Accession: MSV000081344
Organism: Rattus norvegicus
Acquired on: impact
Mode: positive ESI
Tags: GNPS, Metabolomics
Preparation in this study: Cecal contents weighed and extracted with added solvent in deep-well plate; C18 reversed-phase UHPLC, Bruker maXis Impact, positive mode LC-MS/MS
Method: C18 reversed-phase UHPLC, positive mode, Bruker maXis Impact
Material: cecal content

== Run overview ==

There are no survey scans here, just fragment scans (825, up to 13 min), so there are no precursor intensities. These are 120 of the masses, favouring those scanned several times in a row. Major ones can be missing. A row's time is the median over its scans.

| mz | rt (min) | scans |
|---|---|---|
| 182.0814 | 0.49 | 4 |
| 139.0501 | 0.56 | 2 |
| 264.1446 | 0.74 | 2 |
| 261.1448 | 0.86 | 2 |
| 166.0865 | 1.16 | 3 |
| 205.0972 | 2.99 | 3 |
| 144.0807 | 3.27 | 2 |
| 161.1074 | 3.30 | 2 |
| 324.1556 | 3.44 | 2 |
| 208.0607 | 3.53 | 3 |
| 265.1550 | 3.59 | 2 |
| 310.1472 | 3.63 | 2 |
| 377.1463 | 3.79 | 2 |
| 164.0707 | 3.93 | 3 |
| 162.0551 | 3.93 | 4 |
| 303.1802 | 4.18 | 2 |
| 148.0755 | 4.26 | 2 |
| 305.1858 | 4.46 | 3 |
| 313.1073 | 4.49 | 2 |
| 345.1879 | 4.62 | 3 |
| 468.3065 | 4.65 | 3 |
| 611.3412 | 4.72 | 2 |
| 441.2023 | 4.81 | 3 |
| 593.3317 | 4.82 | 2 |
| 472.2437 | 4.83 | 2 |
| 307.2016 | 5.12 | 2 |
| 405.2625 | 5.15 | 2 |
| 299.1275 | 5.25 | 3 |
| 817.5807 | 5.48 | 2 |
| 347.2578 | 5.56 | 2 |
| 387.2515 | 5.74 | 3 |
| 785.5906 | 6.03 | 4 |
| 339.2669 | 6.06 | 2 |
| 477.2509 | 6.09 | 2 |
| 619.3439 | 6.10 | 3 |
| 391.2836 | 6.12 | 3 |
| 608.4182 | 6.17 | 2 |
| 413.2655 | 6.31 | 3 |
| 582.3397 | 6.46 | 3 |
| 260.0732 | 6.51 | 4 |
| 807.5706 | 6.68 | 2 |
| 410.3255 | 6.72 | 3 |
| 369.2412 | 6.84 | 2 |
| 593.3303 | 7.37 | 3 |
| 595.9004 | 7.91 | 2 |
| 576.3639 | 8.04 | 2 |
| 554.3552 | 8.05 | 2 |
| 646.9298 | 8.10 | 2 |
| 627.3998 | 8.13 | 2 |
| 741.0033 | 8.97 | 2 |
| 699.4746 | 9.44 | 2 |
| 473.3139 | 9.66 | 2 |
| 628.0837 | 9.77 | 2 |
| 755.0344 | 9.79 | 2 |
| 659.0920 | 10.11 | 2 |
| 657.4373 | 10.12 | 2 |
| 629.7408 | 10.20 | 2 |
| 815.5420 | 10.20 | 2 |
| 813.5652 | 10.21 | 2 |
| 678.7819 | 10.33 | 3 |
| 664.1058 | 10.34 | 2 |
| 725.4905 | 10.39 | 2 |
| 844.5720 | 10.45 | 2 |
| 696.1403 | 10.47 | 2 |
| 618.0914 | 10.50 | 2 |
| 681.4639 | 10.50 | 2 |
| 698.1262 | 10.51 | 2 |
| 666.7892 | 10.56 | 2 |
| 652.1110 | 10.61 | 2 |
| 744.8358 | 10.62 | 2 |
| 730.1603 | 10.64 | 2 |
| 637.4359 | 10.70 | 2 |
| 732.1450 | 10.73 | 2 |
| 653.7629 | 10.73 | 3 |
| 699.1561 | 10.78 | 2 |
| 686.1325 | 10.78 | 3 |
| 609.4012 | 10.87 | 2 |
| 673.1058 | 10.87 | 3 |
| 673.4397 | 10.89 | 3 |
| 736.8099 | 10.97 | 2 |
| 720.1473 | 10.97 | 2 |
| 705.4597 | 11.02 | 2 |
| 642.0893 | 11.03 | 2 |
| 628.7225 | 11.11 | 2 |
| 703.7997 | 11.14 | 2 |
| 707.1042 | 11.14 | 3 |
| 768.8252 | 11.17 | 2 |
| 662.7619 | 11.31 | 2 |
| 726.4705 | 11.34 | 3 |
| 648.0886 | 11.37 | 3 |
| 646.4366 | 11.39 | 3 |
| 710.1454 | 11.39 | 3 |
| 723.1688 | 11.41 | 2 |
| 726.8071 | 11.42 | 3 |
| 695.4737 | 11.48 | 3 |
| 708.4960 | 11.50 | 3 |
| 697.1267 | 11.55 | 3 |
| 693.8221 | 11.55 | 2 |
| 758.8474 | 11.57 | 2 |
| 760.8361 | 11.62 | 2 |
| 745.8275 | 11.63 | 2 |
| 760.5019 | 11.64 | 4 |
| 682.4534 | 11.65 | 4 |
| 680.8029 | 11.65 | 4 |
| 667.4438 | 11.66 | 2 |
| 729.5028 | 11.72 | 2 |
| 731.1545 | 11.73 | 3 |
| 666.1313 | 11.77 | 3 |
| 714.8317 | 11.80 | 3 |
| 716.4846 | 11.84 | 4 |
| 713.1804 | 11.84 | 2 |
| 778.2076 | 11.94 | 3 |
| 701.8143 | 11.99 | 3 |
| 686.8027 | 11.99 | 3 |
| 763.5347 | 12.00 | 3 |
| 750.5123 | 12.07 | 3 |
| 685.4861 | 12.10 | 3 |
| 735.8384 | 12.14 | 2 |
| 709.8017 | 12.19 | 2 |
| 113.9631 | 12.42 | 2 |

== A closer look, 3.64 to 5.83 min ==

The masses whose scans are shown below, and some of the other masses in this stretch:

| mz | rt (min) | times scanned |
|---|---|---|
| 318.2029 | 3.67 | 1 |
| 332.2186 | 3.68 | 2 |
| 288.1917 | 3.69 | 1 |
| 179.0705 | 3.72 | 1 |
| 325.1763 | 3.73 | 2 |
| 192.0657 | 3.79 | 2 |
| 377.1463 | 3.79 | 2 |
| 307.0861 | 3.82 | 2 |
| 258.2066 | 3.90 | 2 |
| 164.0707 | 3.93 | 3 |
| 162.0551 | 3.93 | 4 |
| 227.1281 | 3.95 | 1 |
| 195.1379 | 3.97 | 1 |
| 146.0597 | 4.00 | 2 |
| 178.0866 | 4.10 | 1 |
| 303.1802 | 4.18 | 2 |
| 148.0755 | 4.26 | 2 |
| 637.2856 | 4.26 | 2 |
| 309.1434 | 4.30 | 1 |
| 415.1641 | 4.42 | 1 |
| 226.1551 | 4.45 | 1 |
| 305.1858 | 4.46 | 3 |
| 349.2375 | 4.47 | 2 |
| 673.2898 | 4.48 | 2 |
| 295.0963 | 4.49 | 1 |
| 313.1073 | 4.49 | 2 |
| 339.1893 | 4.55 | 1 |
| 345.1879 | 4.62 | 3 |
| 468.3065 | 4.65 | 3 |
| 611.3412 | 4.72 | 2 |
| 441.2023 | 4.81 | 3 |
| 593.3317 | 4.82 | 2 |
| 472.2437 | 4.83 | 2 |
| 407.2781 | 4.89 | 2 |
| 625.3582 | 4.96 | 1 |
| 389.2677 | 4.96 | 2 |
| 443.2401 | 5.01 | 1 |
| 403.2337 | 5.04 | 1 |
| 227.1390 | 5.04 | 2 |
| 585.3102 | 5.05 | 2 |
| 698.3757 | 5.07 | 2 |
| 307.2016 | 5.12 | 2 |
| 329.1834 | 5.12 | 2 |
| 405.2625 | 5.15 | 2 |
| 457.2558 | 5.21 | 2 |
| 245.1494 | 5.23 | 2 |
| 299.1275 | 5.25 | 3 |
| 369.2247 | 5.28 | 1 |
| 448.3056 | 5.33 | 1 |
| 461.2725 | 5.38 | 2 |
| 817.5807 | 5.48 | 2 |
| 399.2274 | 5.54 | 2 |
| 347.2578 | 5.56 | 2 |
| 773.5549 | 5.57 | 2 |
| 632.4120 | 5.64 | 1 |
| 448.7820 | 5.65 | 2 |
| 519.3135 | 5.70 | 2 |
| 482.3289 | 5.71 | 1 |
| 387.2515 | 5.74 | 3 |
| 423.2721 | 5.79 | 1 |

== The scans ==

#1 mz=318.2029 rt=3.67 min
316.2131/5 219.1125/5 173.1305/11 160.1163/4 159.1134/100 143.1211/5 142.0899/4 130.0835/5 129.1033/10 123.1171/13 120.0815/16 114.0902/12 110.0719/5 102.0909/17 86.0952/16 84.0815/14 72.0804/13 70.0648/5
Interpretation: Tentative composition C14H28N3O5+. This ion alone may not settle the call.

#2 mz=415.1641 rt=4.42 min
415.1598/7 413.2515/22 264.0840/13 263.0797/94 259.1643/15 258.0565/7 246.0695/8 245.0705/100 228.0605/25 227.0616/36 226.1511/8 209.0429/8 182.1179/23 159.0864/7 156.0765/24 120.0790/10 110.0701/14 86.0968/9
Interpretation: By mass alone: 110.0701 C5H8N3+, 86.0968 C5H12N+. No formula scored well. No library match.

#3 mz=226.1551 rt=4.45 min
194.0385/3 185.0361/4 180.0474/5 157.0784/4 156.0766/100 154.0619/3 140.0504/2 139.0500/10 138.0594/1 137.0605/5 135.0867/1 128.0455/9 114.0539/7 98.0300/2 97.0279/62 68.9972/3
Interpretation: By mass alone: 114.0539 C5H8NO2+. Formula candidates: C11H20N3O2+ 0.45. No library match.

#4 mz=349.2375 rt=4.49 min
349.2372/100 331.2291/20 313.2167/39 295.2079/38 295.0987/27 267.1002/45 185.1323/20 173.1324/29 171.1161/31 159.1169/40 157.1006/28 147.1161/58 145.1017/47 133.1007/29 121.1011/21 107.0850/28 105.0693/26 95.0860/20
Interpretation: [M+H]+ of C21H32O4; best candidate, uncertain: Alfadolone, CC12CC(=O)C3C(CCC4CC(O)CCC43C)C1CCC2C(=O)CO. Estimated probability 0.52.
Annotated peaks:
  m/z 95.0860 C7H11+
  m/z 105.0693 C8H9+
  m/z 107.0850 C8H11+
  m/z 121.1011 C9H13+
  m/z 133.1007 C10H13+
  m/z 145.1017 C11H13+
  m/z 147.1161 C11H15+
  m/z 157.1006 C12H13+
  m/z 159.1169 C12H15+
  m/z 171.1161 C13H15+
  m/z 173.1324 C13H17+
  m/z 185.1323 C14H17+
  m/z 313.2167 C21H29O2+ (2 H2O lost)
  m/z 349.2372 C21H33O4+ (precursor)
Chance of each structure for C21H32O4 [M+H]+:
  Alfadolone, CC12CC(=O)C3C(CCC4CC(O)CCC43C)C1CCC2C(=O)CO: 52%
  CC(=O)C1(O)CCC2C3CCC4CC(O)CCC4(C)C3C(=O)CC21C: 8%
  other: 40%

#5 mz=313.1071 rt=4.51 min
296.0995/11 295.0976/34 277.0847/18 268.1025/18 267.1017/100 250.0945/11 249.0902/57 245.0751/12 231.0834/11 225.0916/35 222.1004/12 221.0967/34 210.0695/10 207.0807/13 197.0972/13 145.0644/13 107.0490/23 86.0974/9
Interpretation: Likely formula C18H16O5 ([M+H]+, ion C18H17O5+). Estimated probability 0.87.
Annotated peaks:
  m/z 107.0490 C7H7O+
  m/z 145.0644 C10H9O+
  m/z 207.0807 C15H11O+
  m/z 221.0967 C16H13O+ (C2H4O4 lost)
  m/z 225.0916 C15H13O2+ (C3H4O3 lost)
  m/z 249.0902 C17H13O2+ (CH2O2 + H2O lost)
  m/z 267.1017 C17H15O3+ (CH2O2 lost)
  m/z 277.0847 C18H13O3+ (2 H2O lost)

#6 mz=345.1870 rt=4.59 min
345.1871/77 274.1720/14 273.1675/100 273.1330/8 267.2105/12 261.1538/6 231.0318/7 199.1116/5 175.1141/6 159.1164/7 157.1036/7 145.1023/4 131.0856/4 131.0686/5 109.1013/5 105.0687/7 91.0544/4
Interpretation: Likely formula C15H30O7 ([M+Na]+, ion C15H30NaO7+). Estimated probability 0.84.
Annotated peaks:
  m/z 91.0544 C7H7+
  m/z 105.0687 C8H9+
  m/z 109.1013 C8H13+
  m/z 131.0856 C10H11+
  m/z 159.1164 C12H15+
  m/z 345.1871 C15H30NaO7+ (precursor)
Chance of each structure for C15H30O7 [M+Na]+:
  CCCCOCCOCCOCCOCCOCCC(=O)O: 48%
  CC(O)COC(C)COC(C)COC(C)COCCC(=O)O: 8%
  other: 44%

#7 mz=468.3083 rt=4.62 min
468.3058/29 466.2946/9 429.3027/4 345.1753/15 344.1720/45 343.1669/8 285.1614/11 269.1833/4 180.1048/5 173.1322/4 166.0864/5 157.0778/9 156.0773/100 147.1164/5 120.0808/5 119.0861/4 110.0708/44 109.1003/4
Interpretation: Tentative composition C24H42N3O6+. A better scan would help confirm this. Estimated probability 0.76.
Annotated peaks:
  m/z 110.0708 C5H8N3+
  m/z 119.0861 C9H11+
  m/z 120.0808 C8H10N+
  m/z 147.1164 C11H15+
  m/z 166.0864 C9H12NO2+
  m/z 269.1833 C14H25N2O3+
  m/z 468.3058 C24H42N3O6+ (precursor)
Chance of each structure for C24H41N3O6 [M+H]+:
  CCCCCCCCC1OOC(CCCCCCCC(=O)NC(Cc2cnc[nH]2)C(=O)O)O1 (in silico): 14%
  other: 86%

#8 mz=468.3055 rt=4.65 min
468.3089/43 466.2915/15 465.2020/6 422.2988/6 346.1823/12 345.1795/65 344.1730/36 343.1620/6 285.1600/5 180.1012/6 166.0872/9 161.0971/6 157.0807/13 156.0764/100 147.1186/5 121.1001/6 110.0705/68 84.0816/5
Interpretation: Likely formula C24H41N3O6 ([M+H]+, ion C24H42N3O6+). A better scan would help confirm this. Estimated probability 0.72.
Annotated peaks:
  m/z 110.0705 C5H8N3+
  m/z 121.1001 C9H13+
  m/z 156.0764 C6H10N3O2+
  m/z 180.1012 C10H14NO2+
  m/z 422.2988 C23H40N3O4+ (CH2O2 lost)
  m/z 468.3089 C24H42N3O6+ (precursor)
Chance of each structure for C24H41N3O6 [M+H]+:
  CCCCCCCCC1OOC(CCCCCCCC(=O)NC(Cc2cnc[nH]2)C(=O)O)O1 (in silico): 14%
  other: 86%

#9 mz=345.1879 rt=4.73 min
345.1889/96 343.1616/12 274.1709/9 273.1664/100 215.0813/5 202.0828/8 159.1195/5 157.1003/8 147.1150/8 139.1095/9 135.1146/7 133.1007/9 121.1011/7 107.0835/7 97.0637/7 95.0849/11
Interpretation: Likely formula C15H30O7 ([M+Na]+, ion C15H30NaO7+). A better scan would help confirm this. Estimated probability 0.87.
Annotated peaks:
  m/z 95.0849 C7H11+
  m/z 97.0637 C6H9O+
  m/z 121.1011 C9H13+
  m/z 133.1007 C10H13+
  m/z 139.1095 C7H16NaO+
  m/z 157.1003 C12H13+
  m/z 273.1664 C12H26NaO5+ (C3H4O2 lost)
  m/z 345.1889 C15H30NaO7+ (precursor)
Chance of each structure for C15H30O7 [M+Na]+:
  CC(O)COC(C)COC(C)COC(C)COCCC(=O)O: 18%
  CC(O)COC(C)COC(C)COC(C)COC(C)C(=O)O (in silico): 10%
  CCCCOCCOCCOCCOCCOCCC(=O)O: 6%
  other: 66%

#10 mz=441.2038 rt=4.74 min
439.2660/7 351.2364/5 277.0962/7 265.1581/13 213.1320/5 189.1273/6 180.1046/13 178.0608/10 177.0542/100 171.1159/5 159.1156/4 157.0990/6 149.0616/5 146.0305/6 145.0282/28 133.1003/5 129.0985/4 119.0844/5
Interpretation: [M+H]+ of C24H28N2O6, probably Diferuloyl putrescine, COc1cc(C=CC(=O)NCCCCNC(=O)C=Cc2ccc(O)c(OC)c2)ccc1O. Estimated probability 0.80. Likely class: Cinnamic acids and derivatives.
Annotated peaks:
  m/z 119.0844 C9H11+
  m/z 133.1003 C10H13+
  m/z 145.0282 C9H5O2+
  m/z 159.1156 C12H15+
  m/z 171.1159 C13H15+
  m/z 177.0542 C10H9O3+ feruloyl acylium
  m/z 178.0608 C10H10O3+•
  m/z 189.1273 C13H17O+
  m/z 265.1581 C19H21O+
  m/z 277.0962 C17H13N2O2+
Chance of each structure for C24H28N2O6 [M+H]+:
  Diferuloyl putrescine, COc1cc(C=CC(=O)NCCCCNC(=O)C=Cc2ccc(O)c(OC)c2)ccc1O: 80%
  other: 20%

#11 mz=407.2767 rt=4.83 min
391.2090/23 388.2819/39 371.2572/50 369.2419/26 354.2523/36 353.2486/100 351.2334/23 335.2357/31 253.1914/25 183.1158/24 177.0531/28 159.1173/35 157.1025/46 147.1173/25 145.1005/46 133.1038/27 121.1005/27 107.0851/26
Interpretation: Tentative composition C24H39O5+.

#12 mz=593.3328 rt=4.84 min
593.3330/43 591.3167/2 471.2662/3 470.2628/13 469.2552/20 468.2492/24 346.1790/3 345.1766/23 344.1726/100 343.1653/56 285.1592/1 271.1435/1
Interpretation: Likely formula C33H44N4O6 ([M+H]+, ion C33H45N4O6+). Estimated probability 0.73.
Annotated peaks:
  m/z 343.1653 C19H23N2O4+
  m/z 344.1726 C22H22N3O+
  m/z 469.2552 C28H37O6+
  m/z 470.2628 C26H36N3O5+
  m/z 593.3330 C33H45N4O6+ (precursor)
Chance of each structure for C33H44N4O6 [M+H]+:
  CCC1=C(C)C(Cc2[nH]c(C=C3N=C(CC4NC(=O)C(C)C4CC)C(C)=C3CCC(=O)O)c(CCC(=O)O)c2C)NC1=O (in silico): 16%
  other: 84%

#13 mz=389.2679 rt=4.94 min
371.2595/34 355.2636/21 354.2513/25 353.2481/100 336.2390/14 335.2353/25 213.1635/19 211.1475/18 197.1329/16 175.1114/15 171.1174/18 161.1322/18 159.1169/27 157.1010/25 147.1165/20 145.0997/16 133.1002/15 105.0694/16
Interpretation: Likely formula C24H40O6 ([M+H-2H2O]+, ion C24H37O4+). Estimated probability 0.81.
Annotated peaks:
  m/z 105.0694 C8H9+
  m/z 133.1002 C10H13+
  m/z 145.0997 C11H13+
  m/z 147.1165 C11H15+
  m/z 157.1010 C12H13+
  m/z 159.1169 C12H15+
  m/z 161.1322 C12H17+
  m/z 175.1114 C12H15O+
  m/z 197.1329 C15H17+
  m/z 211.1475 C16H19+
  m/z 213.1635 C16H21+
  m/z 335.2353 C24H31O+ (3 H2O lost)
  m/z 353.2481 C24H33O2+ (2 H2O lost)
Chance of each structure:
  3beta,7alpha,12alpha-Trihydroxychol-5-en-24-oic Acid, CC(CCC(=O)O)C1CCC2C3C(O)C=C4CC(O)CCC4(C)C3CC(O)C12C as [M+H-H2O]+: 11%
  CC(CCC(=O)O)C1CCC2C3C(O)C(O)C4CC(O)CCC4(C)C3CC(O)C12C as [M+H-2H2O]+: 5%
  CC(CCC(=O)O)C1CCC2C3C(=O)C(O)C4CC(O)CCC4(C)C3CCC12C as [M+H-H2O]+: 4%
  other: 80%

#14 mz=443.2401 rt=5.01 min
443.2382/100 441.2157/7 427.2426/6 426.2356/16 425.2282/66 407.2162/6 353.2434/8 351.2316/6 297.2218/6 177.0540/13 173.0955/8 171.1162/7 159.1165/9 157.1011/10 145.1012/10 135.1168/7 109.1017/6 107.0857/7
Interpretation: Tentative composition C24H36NaO6+. Estimated probability 0.72.
Annotated peaks:
  m/z 107.0857 C8H11+
  m/z 109.1017 C8H13+
  m/z 135.1168 C10H15+
  m/z 145.1012 C11H13+
  m/z 157.1011 C12H13+
  m/z 159.1165 C12H15+
  m/z 171.1162 C13H15+
  m/z 173.0955 C12H13O+
  m/z 177.0540 C10H9O3+
  m/z 297.2218 C21H29O+
  m/z 351.2316 C24H31O2+
  m/z 353.2434 C22H34NaO2+ (C2H2O4 lost)
  m/z 425.2282 C24H34NaO5+ (H2O lost)
  m/z 426.2356 C24H35NaO5+•
  m/z 443.2382 C24H36NaO6+ (precursor)

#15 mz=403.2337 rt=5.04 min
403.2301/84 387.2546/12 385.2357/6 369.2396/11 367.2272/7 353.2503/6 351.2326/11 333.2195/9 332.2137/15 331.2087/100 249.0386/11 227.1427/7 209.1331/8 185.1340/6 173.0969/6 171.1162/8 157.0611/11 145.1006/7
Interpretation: By mass alone: 171.1162 C13H15+, 145.1006 C11H13+. No formula scored well. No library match.

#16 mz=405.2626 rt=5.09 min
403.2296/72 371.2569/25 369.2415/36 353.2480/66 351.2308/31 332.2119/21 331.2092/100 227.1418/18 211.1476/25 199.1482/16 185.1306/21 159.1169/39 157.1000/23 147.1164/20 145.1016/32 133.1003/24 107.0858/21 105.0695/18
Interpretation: The ion is C24H37O5+.

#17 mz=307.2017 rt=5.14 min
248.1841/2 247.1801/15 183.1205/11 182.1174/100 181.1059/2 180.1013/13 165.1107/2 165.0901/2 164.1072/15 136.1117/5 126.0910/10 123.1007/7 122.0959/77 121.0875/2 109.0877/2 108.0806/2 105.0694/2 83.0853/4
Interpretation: Tentative composition C17H27N2O3+. Estimated probability 0.51.
Annotated peaks:
  m/z 83.0853 C6H11+
  m/z 122.0959 C8H12N+
  m/z 126.0910 C7H12NO+
  m/z 136.1117 C9H14N+
  m/z 164.1072 C10H14NO+
  m/z 180.1013 C10H14NO2+
  m/z 182.1174 C10H16NO2+
  m/z 247.1801 C15H23N2O+ (C2H4O2 lost)

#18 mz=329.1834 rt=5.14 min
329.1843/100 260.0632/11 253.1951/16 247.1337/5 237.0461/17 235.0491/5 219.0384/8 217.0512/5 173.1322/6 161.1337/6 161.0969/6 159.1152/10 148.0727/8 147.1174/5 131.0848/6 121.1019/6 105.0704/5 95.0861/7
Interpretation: By mass alone: 173.1322 C13H17+, 131.0848 C10H11+, 105.0704 C8H9+, 95.0861 C7H11+. No formula scored well. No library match.

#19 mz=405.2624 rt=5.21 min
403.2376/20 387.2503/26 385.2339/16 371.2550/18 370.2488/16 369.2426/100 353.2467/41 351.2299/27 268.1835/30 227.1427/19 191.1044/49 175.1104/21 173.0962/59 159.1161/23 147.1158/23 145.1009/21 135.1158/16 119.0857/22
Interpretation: Likely formula C24H36O5 ([M+H]+, ion C24H37O5+). Estimated probability 0.86.
Annotated peaks:
  m/z 119.0857 C9H11+
  m/z 135.1158 C10H15+
  m/z 145.1009 C11H13+
  m/z 147.1158 C11H15+
  m/z 159.1161 C12H15+
  m/z 173.0962 C12H13O+
  m/z 175.1104 C12H15O+
  m/z 227.1427 C16H19O+
  m/z 351.2299 C24H31O2+ (3 H2O lost)
  m/z 369.2426 C24H33O3+ (2 H2O lost)
  m/z 387.2503 C24H35O4+ (H2O lost)
Chance of each structure for C24H36O5 [M+H]+:
  2beta,3beta-Dihydroxy-6-oxo-5alpha-chol-7-en-24-oic acid, CC(CCC(=O)O)C1CCC2C3=CC(=O)C4CC(O)C(O)CC4(C)C3CCC21C: 32%
  6,7-diketolithocholic acid, CC(CCC(=O)O)C1CCC2C3C(=O)C(=O)C4CC(O)CCC4(C)C3CCC12C: 7%
  other: 61%

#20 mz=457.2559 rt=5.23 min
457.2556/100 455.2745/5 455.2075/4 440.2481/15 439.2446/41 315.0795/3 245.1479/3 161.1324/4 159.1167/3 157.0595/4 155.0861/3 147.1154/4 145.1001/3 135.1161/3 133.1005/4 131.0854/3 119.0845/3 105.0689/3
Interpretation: Tentative composition C25H38NaO6+. Estimated probability 0.80.
Annotated peaks:
  m/z 105.0689 C8H9+
  m/z 119.0845 C9H11+
  m/z 131.0854 C10H11+
  m/z 133.1005 C10H13+
  m/z 135.1161 C10H15+
  m/z 145.1001 C11H13+
  m/z 147.1154 C11H15+
  m/z 159.1167 C12H15+
  m/z 161.1324 C12H17+
  m/z 439.2446 C25H36NaO5+ (H2O lost)
  m/z 457.2556 C25H38NaO6+ (precursor)

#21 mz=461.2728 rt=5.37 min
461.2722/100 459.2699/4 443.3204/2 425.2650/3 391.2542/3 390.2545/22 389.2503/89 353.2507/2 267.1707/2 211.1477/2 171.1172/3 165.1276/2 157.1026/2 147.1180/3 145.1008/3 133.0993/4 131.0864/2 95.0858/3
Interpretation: Likely formula C21H42O9 ([M+Na]+, ion C21H42NaO9+). Estimated probability 0.74.
Chance of each structure for C21H42O9 [M+Na]+:
  CC(O)COC(C)COC(C)COC(C)COC(C)COC(C)COCCC(=O)O: 24%
  CC(O)COC(C)COC(C)COC(C)COC(C)COC(C)COC(C)C(=O)O (in silico): 11%
  other: 65%

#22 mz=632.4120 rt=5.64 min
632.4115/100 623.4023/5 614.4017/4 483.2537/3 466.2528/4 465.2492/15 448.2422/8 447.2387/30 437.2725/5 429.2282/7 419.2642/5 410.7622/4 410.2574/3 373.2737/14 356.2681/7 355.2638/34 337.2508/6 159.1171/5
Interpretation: Mass differences fit H2O to 614.4017. By mass alone: 159.1171 C12H15+. No formula scored well. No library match.

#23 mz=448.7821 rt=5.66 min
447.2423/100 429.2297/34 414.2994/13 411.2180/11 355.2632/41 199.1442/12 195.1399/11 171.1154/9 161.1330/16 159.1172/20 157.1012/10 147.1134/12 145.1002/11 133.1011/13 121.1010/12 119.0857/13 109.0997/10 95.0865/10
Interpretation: By mass alone: 159.1172 C12H15+, 157.1012 C12H13+, 145.1002 C11H13+, 133.1011 C10H13+, 121.1010 C9H13+, 119.0857 C9H11+. No formula scored well. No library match.

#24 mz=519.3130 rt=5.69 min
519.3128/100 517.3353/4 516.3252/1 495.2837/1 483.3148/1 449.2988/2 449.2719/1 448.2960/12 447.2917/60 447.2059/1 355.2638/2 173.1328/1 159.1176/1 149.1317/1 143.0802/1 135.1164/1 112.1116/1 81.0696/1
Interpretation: Likely formula C24H48O10 ([M+Na]+, ion C24H48NaO10+). Estimated probability 0.79. Likely class: Carboxylic acids and derivatives. A better scan would help confirm this.
Chance of each structure for C24H48O10 [M+Na]+:
  CC(O)COC(C)COC(C)COC(C)COC(C)COC(C)COC(C)COCCC(=O)O: 16%
  CC(O)COC(C)COC(C)COC(C)COC(C)COC(C)COC(C)COC(C)C(=O)O (in silico): 3%
  other: 81%

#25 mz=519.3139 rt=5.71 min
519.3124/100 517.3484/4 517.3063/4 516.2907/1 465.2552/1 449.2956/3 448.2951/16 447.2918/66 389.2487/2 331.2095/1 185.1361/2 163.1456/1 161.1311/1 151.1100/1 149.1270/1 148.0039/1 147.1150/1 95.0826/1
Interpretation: Likely formula C24H48O10 ([M+Na]+, ion C24H48NaO10+). Estimated probability 0.83.
Chance of each structure for C24H48O10 [M+Na]+:
  CC(O)COC(C)COC(C)COC(C)COC(C)COC(C)COC(C)COCCC(=O)O: 22%
  CC(O)COC(C)COC(C)COC(C)COC(C)COC(C)COC(C)COC(C)C(=O)O (in silico): 4%
  CCCCCCCOCCOCCOCCOCCOCCOCCOCCOCCC(=O)O: 3%
  CC(CO)OCC(C)OCC(C)OCC(C)OCC(C)OCC(C)OCC(C)OCCC(=O)O (in silico): 3%
  other: 68%

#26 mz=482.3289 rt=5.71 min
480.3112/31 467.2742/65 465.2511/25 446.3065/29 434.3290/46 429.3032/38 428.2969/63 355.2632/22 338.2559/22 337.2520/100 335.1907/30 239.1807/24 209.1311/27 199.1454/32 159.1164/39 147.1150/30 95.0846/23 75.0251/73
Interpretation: Likely formula C27H47NO4S ([M+H]+, ion C27H48NO4S+). Estimated probability 0.89. Likely class: Steroids and steroid derivatives. A better scan would help confirm this.
Annotated peaks:
  m/z 75.0251 C3H7S+
  m/z 95.0846 C7H11+
  m/z 159.1164 C12H15+
  m/z 209.1311 C16H17+
  m/z 239.1807 C15H27S+
  m/z 335.1907 C19H29NO2S+•
  m/z 337.2520 C24H33O+
  m/z 428.2969 C27H42NOS+ (3 H2O lost)
  m/z 429.3032 C24H45O4S+ (C3H3N lost)
  m/z 446.3065 C27H44NO2S+ (2 H2O lost)
Chance of each structure for C27H47NO4S [M+H]+:
  CSCCNC(=O)CCC(C)C1CCC2C3C(O)C(O)C4CC(O)CCC4(C)C3CCC12C: 45%
  CSCCNC(=O)CCC(C)C1CCC2C3C(O)CC4CC(O)CCC4(C)C3CC(O)C12C: 10%
  CSCCNC1CCC2(C)C(C1)CC(O)C1C2CC(O)C2(C)C(C(C)CCC(=O)O)CCC12: 4%
  other: 41%

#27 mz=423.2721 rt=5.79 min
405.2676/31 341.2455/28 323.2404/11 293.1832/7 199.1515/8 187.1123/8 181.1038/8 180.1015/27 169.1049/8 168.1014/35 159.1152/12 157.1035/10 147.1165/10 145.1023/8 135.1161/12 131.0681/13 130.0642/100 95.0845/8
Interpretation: The ion is C24H39O6+. A better scan would help confirm this. Some main peaks are unassigned, so the spectrum may be mixed.

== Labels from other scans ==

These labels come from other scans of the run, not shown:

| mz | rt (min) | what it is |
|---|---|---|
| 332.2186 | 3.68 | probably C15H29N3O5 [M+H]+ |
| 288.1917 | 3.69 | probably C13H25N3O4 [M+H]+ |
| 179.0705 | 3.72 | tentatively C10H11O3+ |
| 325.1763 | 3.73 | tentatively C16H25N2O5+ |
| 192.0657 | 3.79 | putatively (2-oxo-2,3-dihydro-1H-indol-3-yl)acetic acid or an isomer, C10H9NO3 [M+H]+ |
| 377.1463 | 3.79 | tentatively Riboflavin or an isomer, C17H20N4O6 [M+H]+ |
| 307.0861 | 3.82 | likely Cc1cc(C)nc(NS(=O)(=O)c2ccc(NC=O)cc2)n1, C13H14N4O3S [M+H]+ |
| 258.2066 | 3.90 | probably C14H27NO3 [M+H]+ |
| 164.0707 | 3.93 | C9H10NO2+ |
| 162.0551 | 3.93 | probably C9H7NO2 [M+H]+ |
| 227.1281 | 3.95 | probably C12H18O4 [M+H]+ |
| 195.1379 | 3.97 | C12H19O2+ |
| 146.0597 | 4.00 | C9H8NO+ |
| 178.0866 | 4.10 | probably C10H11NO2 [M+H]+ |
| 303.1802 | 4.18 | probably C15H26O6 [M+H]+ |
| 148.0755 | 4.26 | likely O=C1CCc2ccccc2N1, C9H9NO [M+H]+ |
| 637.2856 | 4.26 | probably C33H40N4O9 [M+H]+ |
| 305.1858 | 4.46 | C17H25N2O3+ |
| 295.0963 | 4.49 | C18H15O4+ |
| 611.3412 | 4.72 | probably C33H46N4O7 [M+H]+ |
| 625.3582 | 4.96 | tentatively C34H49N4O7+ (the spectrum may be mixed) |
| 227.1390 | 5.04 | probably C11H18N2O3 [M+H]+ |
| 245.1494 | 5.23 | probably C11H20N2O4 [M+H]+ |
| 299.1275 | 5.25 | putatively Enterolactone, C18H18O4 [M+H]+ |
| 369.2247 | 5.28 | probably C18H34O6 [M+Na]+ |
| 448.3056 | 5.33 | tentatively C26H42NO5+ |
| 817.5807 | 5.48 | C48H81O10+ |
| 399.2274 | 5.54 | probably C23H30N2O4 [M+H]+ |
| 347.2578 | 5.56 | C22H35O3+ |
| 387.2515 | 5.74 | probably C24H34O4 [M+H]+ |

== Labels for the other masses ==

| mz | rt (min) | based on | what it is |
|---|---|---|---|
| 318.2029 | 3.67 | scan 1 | tentatively C14H28N3O5+ |
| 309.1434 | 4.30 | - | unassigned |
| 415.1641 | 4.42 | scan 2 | unassigned |
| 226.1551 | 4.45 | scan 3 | unassigned |
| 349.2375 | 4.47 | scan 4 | tentatively Alfadolone, C21H32O4 [M+H]+ |
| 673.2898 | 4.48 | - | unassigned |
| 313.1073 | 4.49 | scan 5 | probably C18H16O5 [M+H]+ |
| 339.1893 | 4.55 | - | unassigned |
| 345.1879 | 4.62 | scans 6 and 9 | probably C15H30O7 [M+Na]+ |
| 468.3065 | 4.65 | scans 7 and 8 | probably C24H41N3O6 [M+H]+ |
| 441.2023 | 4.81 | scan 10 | likely Diferuloyl putrescine, C24H28N2O6 [M+H]+ |
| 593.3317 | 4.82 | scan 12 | probably C33H44N4O6 [M+H]+ |
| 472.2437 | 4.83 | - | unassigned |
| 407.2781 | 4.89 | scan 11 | tentatively C24H39O5+ |
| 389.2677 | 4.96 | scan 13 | probably C24H40O6 [M+H-2H2O]+ |
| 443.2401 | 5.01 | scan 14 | tentatively C24H36NaO6+ |
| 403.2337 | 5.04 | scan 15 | unassigned |
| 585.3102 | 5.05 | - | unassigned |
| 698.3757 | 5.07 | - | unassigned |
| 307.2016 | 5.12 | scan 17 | tentatively C17H27N2O3+ |
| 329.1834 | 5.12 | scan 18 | unassigned |
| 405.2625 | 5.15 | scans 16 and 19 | probably C24H36O5 [M+H]+ |
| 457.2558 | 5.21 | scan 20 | tentatively C25H38NaO6+ |
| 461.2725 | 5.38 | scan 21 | probably C21H42O9 [M+Na]+ |
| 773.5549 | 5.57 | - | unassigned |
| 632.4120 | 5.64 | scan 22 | unassigned |
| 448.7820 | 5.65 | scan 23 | unassigned |
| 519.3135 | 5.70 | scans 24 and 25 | probably C24H48O10 [M+Na]+ |
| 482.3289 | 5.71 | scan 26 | probably C27H47NO4S [M+H]+ |
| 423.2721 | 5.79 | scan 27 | probably C24H39O6+ (the spectrum may be mixed) |